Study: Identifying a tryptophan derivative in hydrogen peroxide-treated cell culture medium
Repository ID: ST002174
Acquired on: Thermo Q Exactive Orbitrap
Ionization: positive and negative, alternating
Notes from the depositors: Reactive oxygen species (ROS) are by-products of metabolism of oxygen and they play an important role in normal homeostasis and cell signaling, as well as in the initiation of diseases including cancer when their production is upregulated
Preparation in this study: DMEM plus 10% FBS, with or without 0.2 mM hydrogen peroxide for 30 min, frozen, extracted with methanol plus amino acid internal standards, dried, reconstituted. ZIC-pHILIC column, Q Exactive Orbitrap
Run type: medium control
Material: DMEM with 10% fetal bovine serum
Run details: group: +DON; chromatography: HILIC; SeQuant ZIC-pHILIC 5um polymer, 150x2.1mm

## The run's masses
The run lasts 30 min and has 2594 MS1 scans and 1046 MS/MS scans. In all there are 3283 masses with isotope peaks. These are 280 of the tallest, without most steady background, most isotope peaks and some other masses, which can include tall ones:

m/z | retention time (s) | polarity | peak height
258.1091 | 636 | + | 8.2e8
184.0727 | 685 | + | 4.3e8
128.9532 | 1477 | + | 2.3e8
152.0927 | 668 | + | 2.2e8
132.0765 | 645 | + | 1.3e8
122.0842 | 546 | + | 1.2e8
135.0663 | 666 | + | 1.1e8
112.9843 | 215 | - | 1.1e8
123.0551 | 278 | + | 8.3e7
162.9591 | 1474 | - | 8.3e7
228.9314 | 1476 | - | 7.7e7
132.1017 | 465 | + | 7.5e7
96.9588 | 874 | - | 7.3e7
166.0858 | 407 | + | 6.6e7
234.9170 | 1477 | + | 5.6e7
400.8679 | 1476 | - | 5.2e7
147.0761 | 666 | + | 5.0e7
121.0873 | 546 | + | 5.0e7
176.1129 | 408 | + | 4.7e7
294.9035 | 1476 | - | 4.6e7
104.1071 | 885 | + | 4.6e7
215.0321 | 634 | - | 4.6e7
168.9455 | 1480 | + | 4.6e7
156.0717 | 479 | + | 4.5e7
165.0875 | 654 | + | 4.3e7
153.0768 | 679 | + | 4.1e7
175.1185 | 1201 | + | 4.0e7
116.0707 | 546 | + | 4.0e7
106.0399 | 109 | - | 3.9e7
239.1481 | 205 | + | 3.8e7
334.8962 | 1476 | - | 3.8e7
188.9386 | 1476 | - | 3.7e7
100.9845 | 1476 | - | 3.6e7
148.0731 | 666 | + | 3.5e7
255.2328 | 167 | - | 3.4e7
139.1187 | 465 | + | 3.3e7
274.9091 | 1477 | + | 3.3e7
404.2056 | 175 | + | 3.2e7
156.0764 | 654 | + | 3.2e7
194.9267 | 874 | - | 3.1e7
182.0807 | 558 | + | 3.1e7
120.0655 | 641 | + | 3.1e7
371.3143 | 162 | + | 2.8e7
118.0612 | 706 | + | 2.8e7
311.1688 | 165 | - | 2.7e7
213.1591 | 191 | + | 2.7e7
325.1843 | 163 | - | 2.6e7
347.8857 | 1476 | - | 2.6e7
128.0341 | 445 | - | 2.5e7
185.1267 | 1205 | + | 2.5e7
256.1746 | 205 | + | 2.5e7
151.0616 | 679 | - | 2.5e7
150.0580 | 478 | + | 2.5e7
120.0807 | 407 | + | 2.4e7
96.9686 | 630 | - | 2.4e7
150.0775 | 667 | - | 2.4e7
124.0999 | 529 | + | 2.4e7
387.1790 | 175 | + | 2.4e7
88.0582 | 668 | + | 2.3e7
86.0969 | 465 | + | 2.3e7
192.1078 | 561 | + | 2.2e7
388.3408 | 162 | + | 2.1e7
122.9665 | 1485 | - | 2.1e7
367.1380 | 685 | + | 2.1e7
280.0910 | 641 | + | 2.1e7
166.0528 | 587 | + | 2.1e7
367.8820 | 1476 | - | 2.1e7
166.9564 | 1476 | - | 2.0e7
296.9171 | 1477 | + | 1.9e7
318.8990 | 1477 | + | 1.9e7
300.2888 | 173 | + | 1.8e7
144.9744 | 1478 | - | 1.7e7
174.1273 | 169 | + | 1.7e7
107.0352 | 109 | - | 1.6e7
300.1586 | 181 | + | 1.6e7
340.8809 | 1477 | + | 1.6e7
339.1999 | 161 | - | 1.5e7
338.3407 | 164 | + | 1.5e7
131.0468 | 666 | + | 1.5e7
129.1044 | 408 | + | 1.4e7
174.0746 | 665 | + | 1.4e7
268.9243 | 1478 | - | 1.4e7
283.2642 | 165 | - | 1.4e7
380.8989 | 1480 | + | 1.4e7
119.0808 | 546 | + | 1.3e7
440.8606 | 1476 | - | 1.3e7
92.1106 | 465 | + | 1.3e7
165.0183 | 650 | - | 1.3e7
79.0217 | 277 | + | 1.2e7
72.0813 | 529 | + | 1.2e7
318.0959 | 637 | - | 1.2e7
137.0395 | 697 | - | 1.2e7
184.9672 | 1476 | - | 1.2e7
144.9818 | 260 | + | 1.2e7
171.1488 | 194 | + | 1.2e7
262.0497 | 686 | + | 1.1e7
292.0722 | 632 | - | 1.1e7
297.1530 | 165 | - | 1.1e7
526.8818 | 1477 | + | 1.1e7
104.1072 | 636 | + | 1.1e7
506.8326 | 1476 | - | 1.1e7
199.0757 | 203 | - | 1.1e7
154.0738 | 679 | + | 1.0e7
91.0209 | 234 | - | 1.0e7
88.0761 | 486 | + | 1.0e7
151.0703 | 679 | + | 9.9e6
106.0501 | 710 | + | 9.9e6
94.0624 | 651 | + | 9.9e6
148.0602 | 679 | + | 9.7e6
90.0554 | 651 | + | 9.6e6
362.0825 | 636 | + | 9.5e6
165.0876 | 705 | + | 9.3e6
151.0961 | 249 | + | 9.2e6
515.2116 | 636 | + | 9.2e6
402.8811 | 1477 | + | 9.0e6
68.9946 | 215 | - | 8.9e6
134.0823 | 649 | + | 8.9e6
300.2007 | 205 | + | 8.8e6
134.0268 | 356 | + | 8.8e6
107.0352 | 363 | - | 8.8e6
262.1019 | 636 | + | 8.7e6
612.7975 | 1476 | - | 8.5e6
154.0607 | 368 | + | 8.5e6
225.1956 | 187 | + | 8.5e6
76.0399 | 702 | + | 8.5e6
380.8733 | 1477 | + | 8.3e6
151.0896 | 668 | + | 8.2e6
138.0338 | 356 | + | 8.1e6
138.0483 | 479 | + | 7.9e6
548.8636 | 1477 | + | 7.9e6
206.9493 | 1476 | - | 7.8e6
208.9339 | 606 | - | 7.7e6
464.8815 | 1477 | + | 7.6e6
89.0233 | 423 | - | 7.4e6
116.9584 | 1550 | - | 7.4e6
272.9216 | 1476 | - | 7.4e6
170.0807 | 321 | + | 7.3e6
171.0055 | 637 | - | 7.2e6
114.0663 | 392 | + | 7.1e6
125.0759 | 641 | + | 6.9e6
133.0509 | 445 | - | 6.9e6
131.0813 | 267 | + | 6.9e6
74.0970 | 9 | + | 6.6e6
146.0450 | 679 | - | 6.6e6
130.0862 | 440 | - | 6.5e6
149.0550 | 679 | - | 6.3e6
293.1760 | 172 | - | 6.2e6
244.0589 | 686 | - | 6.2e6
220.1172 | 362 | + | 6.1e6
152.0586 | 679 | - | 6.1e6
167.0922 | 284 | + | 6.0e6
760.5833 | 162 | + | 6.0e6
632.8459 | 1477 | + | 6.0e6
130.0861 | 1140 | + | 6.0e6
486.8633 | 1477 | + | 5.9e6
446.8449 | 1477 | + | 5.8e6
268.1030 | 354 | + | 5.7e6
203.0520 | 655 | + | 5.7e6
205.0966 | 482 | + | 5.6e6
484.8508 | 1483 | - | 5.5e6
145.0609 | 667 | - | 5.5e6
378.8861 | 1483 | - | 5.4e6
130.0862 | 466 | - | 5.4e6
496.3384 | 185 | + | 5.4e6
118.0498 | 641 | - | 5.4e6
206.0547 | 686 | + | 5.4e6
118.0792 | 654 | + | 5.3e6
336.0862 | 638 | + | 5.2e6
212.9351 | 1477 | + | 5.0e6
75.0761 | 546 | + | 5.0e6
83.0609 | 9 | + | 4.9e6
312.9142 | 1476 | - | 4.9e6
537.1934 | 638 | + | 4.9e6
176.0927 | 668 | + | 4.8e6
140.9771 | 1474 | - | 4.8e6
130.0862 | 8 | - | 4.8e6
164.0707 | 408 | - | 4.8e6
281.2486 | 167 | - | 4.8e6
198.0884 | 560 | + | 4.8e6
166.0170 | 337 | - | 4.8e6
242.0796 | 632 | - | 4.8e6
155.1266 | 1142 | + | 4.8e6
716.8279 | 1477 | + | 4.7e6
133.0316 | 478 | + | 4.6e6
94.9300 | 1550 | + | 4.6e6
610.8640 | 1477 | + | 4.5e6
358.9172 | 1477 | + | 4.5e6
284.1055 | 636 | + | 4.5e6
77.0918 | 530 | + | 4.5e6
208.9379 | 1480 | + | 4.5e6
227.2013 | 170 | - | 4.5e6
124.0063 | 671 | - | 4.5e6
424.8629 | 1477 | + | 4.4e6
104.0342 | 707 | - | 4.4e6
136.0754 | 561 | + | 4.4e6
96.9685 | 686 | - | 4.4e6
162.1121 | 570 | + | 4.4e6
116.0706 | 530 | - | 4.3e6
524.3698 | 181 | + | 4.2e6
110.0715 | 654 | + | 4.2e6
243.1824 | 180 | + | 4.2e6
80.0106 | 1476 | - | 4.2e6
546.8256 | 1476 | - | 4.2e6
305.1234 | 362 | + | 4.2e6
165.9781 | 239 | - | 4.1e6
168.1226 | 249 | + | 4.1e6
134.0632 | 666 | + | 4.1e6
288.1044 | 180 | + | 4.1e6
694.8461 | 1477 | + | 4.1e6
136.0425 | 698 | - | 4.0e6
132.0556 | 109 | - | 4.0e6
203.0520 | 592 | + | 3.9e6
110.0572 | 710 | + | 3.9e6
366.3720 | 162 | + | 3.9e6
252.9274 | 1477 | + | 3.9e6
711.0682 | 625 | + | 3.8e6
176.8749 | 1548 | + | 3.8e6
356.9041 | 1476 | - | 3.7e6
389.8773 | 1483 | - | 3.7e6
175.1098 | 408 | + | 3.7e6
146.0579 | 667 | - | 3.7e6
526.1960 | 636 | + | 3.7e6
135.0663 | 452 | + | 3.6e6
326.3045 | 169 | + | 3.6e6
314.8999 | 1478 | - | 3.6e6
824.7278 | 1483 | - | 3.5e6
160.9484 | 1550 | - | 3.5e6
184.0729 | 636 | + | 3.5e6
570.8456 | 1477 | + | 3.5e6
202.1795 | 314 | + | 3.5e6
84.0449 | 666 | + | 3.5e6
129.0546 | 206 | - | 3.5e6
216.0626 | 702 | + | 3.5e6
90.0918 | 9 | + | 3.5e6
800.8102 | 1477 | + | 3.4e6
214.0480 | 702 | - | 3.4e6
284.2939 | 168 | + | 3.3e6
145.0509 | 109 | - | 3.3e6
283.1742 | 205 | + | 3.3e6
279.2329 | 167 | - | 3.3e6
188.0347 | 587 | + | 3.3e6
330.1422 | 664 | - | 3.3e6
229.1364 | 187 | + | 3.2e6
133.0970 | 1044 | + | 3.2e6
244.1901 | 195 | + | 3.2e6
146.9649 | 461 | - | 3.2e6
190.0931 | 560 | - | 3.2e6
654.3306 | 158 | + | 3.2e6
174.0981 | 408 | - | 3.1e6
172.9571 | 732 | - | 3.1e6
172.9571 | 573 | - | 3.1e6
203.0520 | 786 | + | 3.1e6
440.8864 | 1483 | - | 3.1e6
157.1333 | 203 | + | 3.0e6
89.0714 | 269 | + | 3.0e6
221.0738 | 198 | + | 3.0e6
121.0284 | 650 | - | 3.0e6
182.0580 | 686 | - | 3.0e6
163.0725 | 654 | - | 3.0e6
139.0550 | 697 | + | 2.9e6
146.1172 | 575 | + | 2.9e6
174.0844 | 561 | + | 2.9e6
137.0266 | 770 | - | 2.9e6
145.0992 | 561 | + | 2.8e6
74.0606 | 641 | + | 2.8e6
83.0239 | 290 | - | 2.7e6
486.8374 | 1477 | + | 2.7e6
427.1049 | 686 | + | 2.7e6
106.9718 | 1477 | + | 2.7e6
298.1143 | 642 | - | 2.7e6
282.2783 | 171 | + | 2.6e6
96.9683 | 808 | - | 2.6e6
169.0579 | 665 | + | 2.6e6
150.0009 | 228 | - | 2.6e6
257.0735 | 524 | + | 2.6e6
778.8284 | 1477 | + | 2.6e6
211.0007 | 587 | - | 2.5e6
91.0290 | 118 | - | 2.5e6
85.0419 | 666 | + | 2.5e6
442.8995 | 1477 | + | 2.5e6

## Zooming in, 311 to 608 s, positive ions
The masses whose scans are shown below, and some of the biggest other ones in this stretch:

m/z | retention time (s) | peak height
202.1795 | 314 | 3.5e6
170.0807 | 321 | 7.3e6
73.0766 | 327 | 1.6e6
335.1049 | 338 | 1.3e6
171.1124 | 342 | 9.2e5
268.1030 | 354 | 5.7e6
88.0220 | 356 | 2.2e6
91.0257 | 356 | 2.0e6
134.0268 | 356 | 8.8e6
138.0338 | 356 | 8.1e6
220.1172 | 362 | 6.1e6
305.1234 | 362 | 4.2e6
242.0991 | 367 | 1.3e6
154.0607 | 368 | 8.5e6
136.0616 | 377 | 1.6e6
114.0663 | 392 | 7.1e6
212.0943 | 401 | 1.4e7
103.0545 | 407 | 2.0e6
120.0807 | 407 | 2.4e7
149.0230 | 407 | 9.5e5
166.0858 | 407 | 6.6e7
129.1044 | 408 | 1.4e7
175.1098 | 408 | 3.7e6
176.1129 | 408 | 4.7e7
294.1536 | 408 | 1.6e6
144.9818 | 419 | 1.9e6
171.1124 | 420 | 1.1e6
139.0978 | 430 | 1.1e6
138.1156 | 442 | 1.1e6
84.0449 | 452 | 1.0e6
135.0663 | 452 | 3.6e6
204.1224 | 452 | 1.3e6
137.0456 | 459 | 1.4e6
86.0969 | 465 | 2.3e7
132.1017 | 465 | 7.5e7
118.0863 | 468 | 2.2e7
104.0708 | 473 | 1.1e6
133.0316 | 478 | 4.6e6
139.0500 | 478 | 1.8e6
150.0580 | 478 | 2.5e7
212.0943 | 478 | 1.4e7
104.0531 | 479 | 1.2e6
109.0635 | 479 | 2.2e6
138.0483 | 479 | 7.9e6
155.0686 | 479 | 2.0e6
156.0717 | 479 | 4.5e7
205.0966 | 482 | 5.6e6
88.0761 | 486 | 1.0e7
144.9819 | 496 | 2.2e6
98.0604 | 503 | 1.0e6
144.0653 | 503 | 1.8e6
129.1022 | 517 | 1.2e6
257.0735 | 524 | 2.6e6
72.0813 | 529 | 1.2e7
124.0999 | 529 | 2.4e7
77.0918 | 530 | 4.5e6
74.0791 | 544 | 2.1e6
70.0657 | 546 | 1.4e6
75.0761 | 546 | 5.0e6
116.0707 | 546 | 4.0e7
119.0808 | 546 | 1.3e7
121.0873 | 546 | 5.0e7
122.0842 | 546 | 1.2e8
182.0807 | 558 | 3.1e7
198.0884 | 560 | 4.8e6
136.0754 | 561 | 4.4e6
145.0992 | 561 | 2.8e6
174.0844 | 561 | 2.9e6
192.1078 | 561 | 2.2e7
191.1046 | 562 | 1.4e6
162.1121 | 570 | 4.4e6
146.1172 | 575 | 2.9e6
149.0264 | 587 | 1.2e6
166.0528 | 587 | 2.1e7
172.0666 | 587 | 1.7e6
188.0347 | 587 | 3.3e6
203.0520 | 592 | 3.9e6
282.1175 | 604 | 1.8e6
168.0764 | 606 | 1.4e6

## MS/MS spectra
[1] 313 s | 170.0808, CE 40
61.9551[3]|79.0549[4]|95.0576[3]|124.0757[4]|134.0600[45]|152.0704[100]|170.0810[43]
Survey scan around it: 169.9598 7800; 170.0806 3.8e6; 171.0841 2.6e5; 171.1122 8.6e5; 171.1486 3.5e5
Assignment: [M+H]+ of C8H11NO3, probably pyridoxine, Cc1ncc(CO)c(CO)c1O. Confidence 0.90. Class: Pyridines and derivatives.
Annotated peaks:
  79.0549 = C6H7+
  134.0600 = C8H8NO+
  152.0704 = C8H10NO2+
  170.0810 = C8H12NO3+ (precursor)
Ranked candidates for C8H11NO3 [M+H]+:
  pyridoxine, Cc1ncc(CO)c(CO)c1O: 0.90
  something else: 0.10

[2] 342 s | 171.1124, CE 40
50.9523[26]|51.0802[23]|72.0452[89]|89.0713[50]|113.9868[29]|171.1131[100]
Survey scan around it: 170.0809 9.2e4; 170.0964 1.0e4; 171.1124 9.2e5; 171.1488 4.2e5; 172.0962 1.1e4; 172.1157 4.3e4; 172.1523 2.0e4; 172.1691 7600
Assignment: C8H15N2O2+; most likely C8H14N2O2 as [M+H]+. No structure assigned. Confidence 0.70.
Annotated peaks:
  72.0452 = C3H6NO+
  89.0713 = C3H9N2O+
  171.1131 = C8H15N2O2+ (precursor)

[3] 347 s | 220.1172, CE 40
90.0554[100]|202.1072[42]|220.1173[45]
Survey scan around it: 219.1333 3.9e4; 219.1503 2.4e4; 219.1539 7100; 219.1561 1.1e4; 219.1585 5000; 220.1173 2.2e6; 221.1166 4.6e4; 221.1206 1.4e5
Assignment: [M+H]+ of C9H17NO5, probably pantothenic acid, CC(C)(CO)C(O)C(=O)NCCC(=O)O. Confidence 0.90.
Annotated peaks:
  90.0554 = C3H8NO2+
  202.1072 = C9H16NO4+
  220.1173 = C9H18NO5+ (precursor)
Ranked candidates for C9H17NO5 [M+H]+:
  pantothenic acid, CC(C)(CO)C(O)C(=O)NCCC(=O)O: 0.90
  something else: 0.10

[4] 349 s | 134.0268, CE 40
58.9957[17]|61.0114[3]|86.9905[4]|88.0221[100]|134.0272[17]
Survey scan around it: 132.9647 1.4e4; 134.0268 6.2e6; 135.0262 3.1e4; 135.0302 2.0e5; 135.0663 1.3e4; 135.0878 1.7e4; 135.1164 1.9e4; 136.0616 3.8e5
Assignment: [M+H]+ of Thiazolidine-4-carboxylic acid (C4H7NO2S); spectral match. O=C(O)C1CSCN1.
Annotated peaks:
  58.9957 = C2H3S+
  61.0114 = C2H5S+
  86.9905 = C3H3OS+
  88.0221 = C3H6NS+
  134.0272 = C4H8NO2S+ (precursor)

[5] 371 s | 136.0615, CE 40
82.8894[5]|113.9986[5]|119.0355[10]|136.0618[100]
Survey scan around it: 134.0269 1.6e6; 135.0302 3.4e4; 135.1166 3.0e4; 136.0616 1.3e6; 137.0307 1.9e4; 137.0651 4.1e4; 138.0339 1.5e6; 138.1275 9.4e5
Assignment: Ion formula C5H6N5+; adduct and structure open.

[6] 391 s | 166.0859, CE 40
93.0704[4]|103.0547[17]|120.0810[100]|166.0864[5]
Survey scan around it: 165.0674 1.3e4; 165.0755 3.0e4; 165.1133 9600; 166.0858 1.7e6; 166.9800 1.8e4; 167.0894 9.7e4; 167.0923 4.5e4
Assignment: Best structure, with high confidence: Phenylalanine, NC(Cc1ccccc1)C(=O)O (C9H11NO2, [M+H]+). Confidence 0.95. Class: Carboxylic acids and derivatives.
Annotated peaks:
  93.0704 = C7H9+ from *Cc1ccccc1
  103.0547 = C8H7+
  120.0810 = C8H10N+ phenylalanine immonium
  166.0864 = C9H12NO2+ (precursor)
Ranked candidates for C9H11NO2 [M+H]+:
  Phenylalanine, NC(Cc1ccccc1)C(=O)O: 0.95
  something else: 0.05

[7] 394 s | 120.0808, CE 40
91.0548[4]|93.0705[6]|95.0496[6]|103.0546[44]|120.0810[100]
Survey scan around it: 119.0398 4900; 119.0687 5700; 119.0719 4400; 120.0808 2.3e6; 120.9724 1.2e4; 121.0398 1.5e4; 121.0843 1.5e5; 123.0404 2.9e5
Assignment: Appears at about the same time as scan 6, which has this ion among its fragments, so it may be a piece broken off in the ion source. Going by this scan only: Ion formula C8H10N+; adduct and structure open. May be an in-source fragment. Confidence 1.00.
Annotated peaks:
  91.0548 = C7H7+
  93.0705 = C7H9+
  103.0546 = C8H7+
  120.0810 = C8H10N+ (precursor)

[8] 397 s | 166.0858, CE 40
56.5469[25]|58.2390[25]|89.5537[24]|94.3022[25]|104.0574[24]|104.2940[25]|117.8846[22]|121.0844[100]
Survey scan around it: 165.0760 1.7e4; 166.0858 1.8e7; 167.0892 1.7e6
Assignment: Ion formula C9H12NO2+; adduct and structure open. Some main peaks are unassigned, so the spectrum may be mixed.

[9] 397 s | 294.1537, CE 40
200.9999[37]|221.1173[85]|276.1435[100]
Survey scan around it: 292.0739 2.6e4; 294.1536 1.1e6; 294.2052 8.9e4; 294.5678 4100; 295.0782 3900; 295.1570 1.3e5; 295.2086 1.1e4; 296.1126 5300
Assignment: Tentative composition C12H24NO7+. A better scan would help confirm this.

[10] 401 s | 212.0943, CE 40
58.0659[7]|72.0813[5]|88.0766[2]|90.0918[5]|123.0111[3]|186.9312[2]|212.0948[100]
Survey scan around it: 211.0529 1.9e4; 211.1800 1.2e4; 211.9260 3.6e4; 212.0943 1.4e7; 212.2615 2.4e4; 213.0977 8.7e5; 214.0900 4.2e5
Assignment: Ion formula C7H18NO4S+; adduct and structure open. Confidence 1.00.
Annotated peaks:
  58.0659 = C3H8N+
  72.0813 = C4H10N+
  88.0766 = C4H10NO+
  90.0918 = C4H12NO+
  123.0111 = C3H7O3S+
  212.0948 = C7H18NO4S+ (precursor)

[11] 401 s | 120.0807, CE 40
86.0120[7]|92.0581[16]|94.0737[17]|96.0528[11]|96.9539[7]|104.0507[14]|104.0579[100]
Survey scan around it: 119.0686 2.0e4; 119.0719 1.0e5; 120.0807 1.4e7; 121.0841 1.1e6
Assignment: Appears at about the same time as scan 6, which has this ion among its fragments, so it may be a piece formed before the scan. Going by this scan only: Ion formula C8H10N+; adduct and structure open. May be an in-source fragment. Some main peaks are unassigned, so the spectrum may be mixed.

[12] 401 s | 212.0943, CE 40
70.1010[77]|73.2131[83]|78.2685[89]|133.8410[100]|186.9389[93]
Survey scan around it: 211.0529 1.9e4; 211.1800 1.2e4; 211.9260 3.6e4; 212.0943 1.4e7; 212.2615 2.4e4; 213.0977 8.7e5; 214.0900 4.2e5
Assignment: Tentative composition C7H18NO4S+. A better scan would help confirm this. Some main peaks are unassigned, so the spectrum may be mixed.

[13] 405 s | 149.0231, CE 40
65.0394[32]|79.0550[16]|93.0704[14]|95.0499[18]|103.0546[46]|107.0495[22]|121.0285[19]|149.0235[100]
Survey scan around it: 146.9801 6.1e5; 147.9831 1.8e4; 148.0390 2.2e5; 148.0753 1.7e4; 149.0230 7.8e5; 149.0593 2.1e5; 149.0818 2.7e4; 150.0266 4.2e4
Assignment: Ion formula C8H5O3+; adduct and structure open.

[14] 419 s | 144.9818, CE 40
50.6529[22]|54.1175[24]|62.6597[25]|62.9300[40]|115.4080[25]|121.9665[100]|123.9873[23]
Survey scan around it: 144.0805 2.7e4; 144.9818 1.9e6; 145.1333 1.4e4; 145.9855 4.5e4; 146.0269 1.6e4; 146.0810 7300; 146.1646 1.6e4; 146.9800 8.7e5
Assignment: Reads as inorganic or metal-containing ion. Confidence 0.80.

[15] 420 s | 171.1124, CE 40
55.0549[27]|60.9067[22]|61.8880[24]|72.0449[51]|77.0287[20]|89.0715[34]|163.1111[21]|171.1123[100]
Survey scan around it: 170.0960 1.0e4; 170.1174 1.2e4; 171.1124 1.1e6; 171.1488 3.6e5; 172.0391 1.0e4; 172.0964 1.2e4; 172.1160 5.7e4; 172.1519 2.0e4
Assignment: Tentative composition C8H15N2O2+. Confidence 0.90.
Annotated peaks:
  55.0549 = C4H7+
  72.0449 = C3H6NO+
  89.0715 = C3H9N2O+
  171.1123 = C8H15N2O2+ (precursor)
Ranked candidates for C8H14N2O2 [M+H]+:
  2-methyl-5-propan-2-yl-2,5-dihydropyrazine-3,6-diol, CC1N=C(O)C(C(C)C)N=C1O: 0.22
  something else: 0.78

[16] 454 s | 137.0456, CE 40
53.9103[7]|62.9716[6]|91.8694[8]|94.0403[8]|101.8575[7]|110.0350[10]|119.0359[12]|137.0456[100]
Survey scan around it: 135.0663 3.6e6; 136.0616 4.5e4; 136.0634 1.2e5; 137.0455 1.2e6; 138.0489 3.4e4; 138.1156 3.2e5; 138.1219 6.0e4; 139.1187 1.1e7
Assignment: C5H5N4O+; most likely C5H4N4O as [M+H]+. No structure assigned. Confidence 0.95.
Annotated peaks:
  94.0403 = C4H4N3+
  110.0350 = C4H4N3O+
  119.0359 = C5H3N4+
  137.0456 = C5H5N4O+ (precursor)
Ranked candidates for C5H4N4O [M+H]+:
  Hypoxanthine, Oc1ncnc2nc[nH]c12: 0.48
  3-hydroxyimidazo[4,5-d]pyridazine, On1cnc2cnncc21: 0.16
  Allopurinol, Oc1ncnc2n[nH]cc12: 0.09
  something else: 0.27

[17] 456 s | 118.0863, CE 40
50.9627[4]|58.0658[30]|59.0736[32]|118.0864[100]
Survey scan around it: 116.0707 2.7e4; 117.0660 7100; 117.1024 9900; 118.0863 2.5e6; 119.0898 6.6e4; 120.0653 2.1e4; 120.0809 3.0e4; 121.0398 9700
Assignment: Ion formula C5H12NO2+; adduct and structure open. Confidence 0.96.
Annotated peaks:
  58.0658 = C3H8N+
  118.0864 = C5H12NO2+ (precursor)
Ranked candidates for C5H12NO2 [M]+:
  methoxycarbonyl(trimethyl)azanium, COC(=O)[N+](C)(C)C: 0.06
  (2-hydroxyacetyl)-trimethylazanium, C[N+](C)(C)C(=O)CO: 0.04
  something else: 0.90

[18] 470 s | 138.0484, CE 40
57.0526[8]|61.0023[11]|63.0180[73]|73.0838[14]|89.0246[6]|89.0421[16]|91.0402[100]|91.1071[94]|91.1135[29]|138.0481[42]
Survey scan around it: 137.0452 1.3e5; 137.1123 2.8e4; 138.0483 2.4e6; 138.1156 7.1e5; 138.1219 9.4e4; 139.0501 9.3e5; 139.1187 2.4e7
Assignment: Precursor loses C2H5NO2 to 63.0180.

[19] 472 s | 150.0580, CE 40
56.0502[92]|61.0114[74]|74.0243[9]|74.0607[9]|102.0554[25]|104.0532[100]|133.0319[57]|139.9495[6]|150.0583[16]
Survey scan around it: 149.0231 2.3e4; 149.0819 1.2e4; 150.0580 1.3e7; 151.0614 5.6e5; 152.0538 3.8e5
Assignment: [M+H]+, C5H11NO2S, CSCCC(N)C(=O)O, Methionine [level 2]. (Organic acids and derivatives / Carboxylic acids and derivatives).
Annotated peaks:
  56.0502 = C3H6N+
  61.0114 = C2H5S+
  74.0243 = C2H4NO2+
  74.0607 = C3H8NO+
  102.0554 = C4H8NO2+
  104.0532 = C4H10NS+
  133.0319 = C5H9O2S+
  150.0583 = C5H12NO2S+ (precursor)

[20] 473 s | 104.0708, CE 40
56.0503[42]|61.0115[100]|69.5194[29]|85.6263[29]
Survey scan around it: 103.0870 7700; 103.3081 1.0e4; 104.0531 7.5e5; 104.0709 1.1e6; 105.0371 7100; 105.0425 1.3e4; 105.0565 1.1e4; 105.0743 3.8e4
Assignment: C4H10NO2+; most likely C4H9NO2 as [M+H]+. No structure assigned. Some main peaks are unassigned, so the spectrum may be mixed.

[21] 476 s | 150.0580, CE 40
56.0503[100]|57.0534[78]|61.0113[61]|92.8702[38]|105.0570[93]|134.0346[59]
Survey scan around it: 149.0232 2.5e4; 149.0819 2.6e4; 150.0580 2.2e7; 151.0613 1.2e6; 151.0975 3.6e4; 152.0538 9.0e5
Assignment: Tentatively Methionine, CSCCC(N)C(=O)O (C5H11NO2S, [M+H]+). Some main peaks are unassigned, so the spectrum may be mixed.

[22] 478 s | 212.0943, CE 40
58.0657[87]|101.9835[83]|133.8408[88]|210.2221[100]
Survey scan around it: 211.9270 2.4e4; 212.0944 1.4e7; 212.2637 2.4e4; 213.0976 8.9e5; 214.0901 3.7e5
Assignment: Tentative composition C7H18NO4S+. A better scan would help confirm this. Some main peaks are unassigned, so the spectrum may be mixed.

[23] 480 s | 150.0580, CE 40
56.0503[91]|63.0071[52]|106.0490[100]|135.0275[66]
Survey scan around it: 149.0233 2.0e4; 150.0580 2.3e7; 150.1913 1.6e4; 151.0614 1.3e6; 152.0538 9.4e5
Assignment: Ion formula C5H12NO2S+; adduct and structure open. Some main peaks are unassigned, so the spectrum may be mixed.

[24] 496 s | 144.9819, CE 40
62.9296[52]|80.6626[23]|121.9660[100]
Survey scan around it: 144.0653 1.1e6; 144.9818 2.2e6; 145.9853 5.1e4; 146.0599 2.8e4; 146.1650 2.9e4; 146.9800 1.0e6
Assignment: Reads as inorganic or metal-containing ion. Confidence 0.80.

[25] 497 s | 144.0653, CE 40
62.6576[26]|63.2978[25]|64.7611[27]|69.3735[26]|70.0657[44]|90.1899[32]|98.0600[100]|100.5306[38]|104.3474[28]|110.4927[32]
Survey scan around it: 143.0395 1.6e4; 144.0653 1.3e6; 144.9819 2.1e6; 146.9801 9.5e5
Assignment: C6H10NO3+; most likely C6H9NO3 as [M+H]+. No structure assigned. Some main peaks are unassigned, so the spectrum may be mixed.

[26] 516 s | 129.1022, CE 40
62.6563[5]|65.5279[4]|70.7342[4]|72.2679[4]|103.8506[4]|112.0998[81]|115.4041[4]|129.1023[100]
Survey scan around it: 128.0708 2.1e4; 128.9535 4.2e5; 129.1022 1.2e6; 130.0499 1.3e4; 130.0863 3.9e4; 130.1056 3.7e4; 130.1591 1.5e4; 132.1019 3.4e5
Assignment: Ion formula C6H13N2O+; adduct and structure open. A better scan would help confirm this. Confidence 0.93.

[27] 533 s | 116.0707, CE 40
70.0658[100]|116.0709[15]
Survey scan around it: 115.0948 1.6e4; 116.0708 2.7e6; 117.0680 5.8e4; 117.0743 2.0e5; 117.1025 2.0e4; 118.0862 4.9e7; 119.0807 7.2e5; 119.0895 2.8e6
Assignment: Tentatively Proline, O=C(O)C1CCCN1 (C5H9NO2, [M+H]+). A better scan would help confirm this. Confidence 0.68.
Annotated peaks:
  70.0658 = C4H8N+
  116.0709 = C5H10NO2+ (precursor)
Ranked candidates for C5H9NO2 [M+H]+:
  Proline, O=C(O)C1CCCN1: 0.68
  Allylglycine, C=CCC(N)C(=O)O: 0.04
  something else: 0.28

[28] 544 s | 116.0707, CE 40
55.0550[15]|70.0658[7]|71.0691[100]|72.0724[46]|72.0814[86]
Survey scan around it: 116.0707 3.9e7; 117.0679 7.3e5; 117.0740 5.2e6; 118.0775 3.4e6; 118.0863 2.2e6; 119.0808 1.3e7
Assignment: Tentative composition C5H10NO2+. Some main peaks are unassigned, so the spectrum may be mixed.

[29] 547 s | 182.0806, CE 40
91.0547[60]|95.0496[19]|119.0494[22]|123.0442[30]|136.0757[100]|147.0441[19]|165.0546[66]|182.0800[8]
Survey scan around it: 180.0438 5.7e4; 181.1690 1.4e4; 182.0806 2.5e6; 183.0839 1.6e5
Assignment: Neutral formula C9H11NO3 ([M+H]+); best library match Tyrosine, SMILES c1(O)ccc(CC(N)C(=O)O)cc1. (Organic acids and derivatives / Carboxylic acids and derivatives).
Annotated peaks:
  91.0547 = C7H7+
  95.0496 = C6H7O+
  119.0494 = C8H7O+
  123.0442 = C7H7O2+
  136.0757 = C8H10NO+
  147.0441 = C9H7O2+
  165.0546 = C9H9O3+
  182.0800 = C9H12NO3+ (precursor)

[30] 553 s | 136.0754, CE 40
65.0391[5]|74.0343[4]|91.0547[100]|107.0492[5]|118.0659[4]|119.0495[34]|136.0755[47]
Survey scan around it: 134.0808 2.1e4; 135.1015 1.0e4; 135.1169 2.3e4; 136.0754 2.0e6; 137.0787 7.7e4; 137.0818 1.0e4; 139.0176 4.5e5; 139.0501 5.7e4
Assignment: Appears at about the same time as scan 29, whose fragments include this mass, so it may be a piece formed before the scan. Going by this scan only: Ion formula C8H10NO+; adduct and structure open. Confidence 1.00.
Annotated peaks:
  65.0391 = C5H5+
  91.0547 = C7H7+
  107.0492 = C7H7O+
  118.0659 = C8H8N+
  119.0495 = C8H7O+
  136.0755 = C8H10NO+ (precursor)

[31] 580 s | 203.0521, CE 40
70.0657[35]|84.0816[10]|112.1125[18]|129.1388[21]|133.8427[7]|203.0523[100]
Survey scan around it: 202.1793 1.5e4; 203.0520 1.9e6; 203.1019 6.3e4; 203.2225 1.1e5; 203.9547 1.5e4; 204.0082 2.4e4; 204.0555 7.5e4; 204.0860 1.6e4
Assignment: Unassigned.

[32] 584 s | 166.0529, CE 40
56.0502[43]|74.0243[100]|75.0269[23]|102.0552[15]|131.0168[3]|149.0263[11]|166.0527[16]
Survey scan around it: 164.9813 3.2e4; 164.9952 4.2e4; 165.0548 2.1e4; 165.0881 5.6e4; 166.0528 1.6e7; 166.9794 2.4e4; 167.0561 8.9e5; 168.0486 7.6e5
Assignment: Neutral formula C5H11NO3S ([M+H]+); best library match Methionine sulfoxide, SMILES CS(=O)CCC(N)C(=O)O.
Annotated peaks:
  56.0502 = C3H6N+
  74.0243 = C2H4NO2+
  102.0552 = C4H8NO2+ from *CCC(N)C(=O)O
  131.0168 = C5H7O2S+
  149.0263 = C5H9O3S+
  166.0527 = C5H12NO3S+ (precursor)

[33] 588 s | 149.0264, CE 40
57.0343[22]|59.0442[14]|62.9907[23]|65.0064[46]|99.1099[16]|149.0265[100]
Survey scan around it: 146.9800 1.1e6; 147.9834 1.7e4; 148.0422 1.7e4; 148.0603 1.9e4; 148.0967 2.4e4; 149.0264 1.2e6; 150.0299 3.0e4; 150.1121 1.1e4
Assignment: Comes out with scan 32, and together they fit one molecule, C5H11NO3S, as [M+H]+ there and [M+H-NH3]+ here. The ion is then C5H9O3S+.
Annotated peaks:
  57.0343 = C3H5O+
  62.9907 = CH3OS+
  65.0064 = CH5OS+
  149.0265 = C5H9O3S+ (precursor)

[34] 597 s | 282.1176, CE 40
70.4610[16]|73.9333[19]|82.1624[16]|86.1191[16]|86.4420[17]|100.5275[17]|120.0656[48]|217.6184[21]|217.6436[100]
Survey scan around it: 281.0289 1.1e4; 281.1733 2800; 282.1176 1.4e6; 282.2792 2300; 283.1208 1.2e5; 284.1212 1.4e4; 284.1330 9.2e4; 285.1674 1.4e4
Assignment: Tentative composition C10H20NO8+. Some main peaks are unassigned, so the spectrum may be mixed.

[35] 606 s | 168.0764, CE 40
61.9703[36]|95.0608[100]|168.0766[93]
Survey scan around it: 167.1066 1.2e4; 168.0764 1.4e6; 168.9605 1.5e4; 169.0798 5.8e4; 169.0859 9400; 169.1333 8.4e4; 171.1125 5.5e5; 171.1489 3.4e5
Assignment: Tentatively Spinacine, O=C(O)C1Cc2[nH]cnc2CN1 (C7H9N3O2, [M+H]+). A better scan would help confirm this. Confidence 0.54.
Annotated peaks:
  95.0608 = C5H7N2+
  168.0766 = C7H10N3O2+ (precursor)
Ranked candidates for C7H9N3O2 [M+H]+:
  Spinacine, O=C(O)C1Cc2[nH]cnc2CN1: 0.54
  something else: 0.46

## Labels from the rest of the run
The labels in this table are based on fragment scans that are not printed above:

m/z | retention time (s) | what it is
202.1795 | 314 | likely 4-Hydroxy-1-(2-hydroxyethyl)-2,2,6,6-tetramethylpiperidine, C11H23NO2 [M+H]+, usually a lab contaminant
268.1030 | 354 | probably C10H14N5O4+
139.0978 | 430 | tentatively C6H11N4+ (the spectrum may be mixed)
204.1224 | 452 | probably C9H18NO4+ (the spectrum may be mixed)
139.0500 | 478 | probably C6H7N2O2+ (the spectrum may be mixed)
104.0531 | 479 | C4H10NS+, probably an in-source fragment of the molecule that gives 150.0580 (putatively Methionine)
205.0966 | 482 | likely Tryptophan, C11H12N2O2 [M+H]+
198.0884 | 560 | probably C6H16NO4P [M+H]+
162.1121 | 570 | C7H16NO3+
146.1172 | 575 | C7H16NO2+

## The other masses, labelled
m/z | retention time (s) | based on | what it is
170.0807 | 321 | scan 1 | likely pyridoxine, C8H11NO3 [M+H]+
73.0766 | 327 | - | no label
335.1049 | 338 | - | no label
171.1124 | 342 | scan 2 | probably C8H14N2O2 [M+H]+
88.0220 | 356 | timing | probably an in-source fragment of the molecule that gives 134.0268 (putatively Thiazolidine-4-carboxylic acid)
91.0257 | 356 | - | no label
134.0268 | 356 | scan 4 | putatively Thiazolidine-4-carboxylic acid, C4H7NO2S [M+H]+
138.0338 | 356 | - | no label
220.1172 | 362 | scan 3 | likely pantothenic acid, C9H17NO5 [M+H]+
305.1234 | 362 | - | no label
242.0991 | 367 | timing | probably [M+Na]+ of the molecule that gives 220.1172 (likely pantothenic acid)
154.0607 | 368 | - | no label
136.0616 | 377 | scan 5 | probably C5H6N5+
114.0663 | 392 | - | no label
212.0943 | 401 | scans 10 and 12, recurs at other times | C7H18NO4S+ (perhaps background, or a peak's tail)
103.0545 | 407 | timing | probably an in-source fragment of the molecule that gives 166.0858 (Phenylalanine)
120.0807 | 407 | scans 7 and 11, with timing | C8H10N+, probably an in-source fragment of the molecule that gives 166.0858 (Phenylalanine)
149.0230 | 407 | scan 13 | probably C8H5O3+
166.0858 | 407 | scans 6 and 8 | Phenylalanine, C9H11NO2 [M+H]+
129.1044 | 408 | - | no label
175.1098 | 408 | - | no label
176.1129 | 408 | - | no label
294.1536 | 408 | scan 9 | tentatively C12H24NO7+
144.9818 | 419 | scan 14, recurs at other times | probably an inorganic or metal-containing ion (perhaps background, or a peak's tail)
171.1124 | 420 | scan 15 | tentatively C8H15N2O2+
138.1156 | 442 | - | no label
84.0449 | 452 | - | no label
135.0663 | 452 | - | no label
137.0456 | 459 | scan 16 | probably C5H4N4O [M+H]+
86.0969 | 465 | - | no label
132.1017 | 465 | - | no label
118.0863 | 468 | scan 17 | C5H12NO2+
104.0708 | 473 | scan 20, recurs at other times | probably C4H9NO2 [M+H]+ (the spectrum may be mixed) (perhaps background, or a peak's tail)
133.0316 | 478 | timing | probably [M+H-NH3]+ of the molecule that gives 150.0580 (putatively Methionine)
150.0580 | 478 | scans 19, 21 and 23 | putatively Methionine, C5H11NO2S [M+H]+
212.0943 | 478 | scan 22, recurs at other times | tentatively C7H18NO4S+ (the spectrum may be mixed) (perhaps background, or a peak's tail)
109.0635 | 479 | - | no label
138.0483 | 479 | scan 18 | no label
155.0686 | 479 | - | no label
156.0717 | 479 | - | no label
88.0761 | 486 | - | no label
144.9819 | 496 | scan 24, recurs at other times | probably an inorganic or metal-containing ion (perhaps background, or a peak's tail)
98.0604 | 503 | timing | probably an in-source fragment of the molecule that gives 144.0653 (C6H9NO3)
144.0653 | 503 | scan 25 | probably C6H9NO3 [M+H]+ (the spectrum may be mixed)
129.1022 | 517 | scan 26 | probably C6H13N2O+
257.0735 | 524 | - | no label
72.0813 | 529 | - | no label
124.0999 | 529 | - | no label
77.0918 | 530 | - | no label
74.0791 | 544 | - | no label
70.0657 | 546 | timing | probably an in-source fragment of the molecule that gives 116.0707 (tentatively Proline)
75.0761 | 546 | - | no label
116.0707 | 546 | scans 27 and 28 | tentatively Proline, C5H9NO2 [M+H]+
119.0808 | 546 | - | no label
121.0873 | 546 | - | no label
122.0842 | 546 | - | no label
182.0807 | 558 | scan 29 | putatively Tyrosine, C9H11NO3 [M+H]+
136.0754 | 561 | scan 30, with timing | C8H10NO+, probably an in-source fragment of the molecule that gives 182.0807 (putatively Tyrosine)
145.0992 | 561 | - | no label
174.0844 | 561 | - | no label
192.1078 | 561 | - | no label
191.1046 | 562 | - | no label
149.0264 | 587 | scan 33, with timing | probably [M+H-NH3]+ of the molecule that gives 166.0528 (putatively Methionine sulfoxide)
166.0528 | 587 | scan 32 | putatively Methionine sulfoxide, C5H11NO3S [M+H]+
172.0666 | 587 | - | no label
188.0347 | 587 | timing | probably [M+Na]+ of the molecule that gives 166.0528 (putatively Methionine sulfoxide)
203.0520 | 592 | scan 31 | no label
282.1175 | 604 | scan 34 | tentatively C10H20NO8+ (the spectrum may be mixed)
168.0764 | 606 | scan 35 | tentatively Spinacine, C7H9N3O2 [M+H]+

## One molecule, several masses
- At 356 s, 2 masses probably come from one molecule, putatively Thiazolidine-4-carboxylic acid (C4H7NO2S): 134.0268 [M+H]+ and 88.0220 fragment.
- At 362 s, 2 masses probably come from one molecule, likely pantothenic acid (C9H17NO5): 220.1172 [M+H]+ and 242.0991 [M+Na]+.
- At 407 s, 3 masses probably come from one molecule, Phenylalanine (C9H11NO2): 166.0858 [M+H]+, 103.0545 fragment and 120.0807 fragment.
- At 478 s, 3 masses probably come from one molecule, putatively Methionine (C5H11NO2S): 150.0580 [M+H]+, 133.0316 [M+H-NH3]+ and 104.0531 fragment.
- At 503 s, 2 masses probably come from one molecule, C6H9NO3: 144.0653 [M+H]+ and 98.0604 fragment.
- At 546 s, 2 masses probably come from one molecule, tentatively Proline (C5H9NO2): 116.0707 [M+H]+ and 70.0657 fragment.
- At 558 s, 2 masses probably come from one molecule, putatively Tyrosine (C9H11NO3): 182.0807 [M+H]+ and 136.0754 fragment.
- At 587 s, 3 masses probably come from one molecule, putatively Methionine sulfoxide (C5H11NO3S): 166.0528 [M+H]+, 188.0347 [M+Na]+ and 149.0264 [M+H-NH3]+.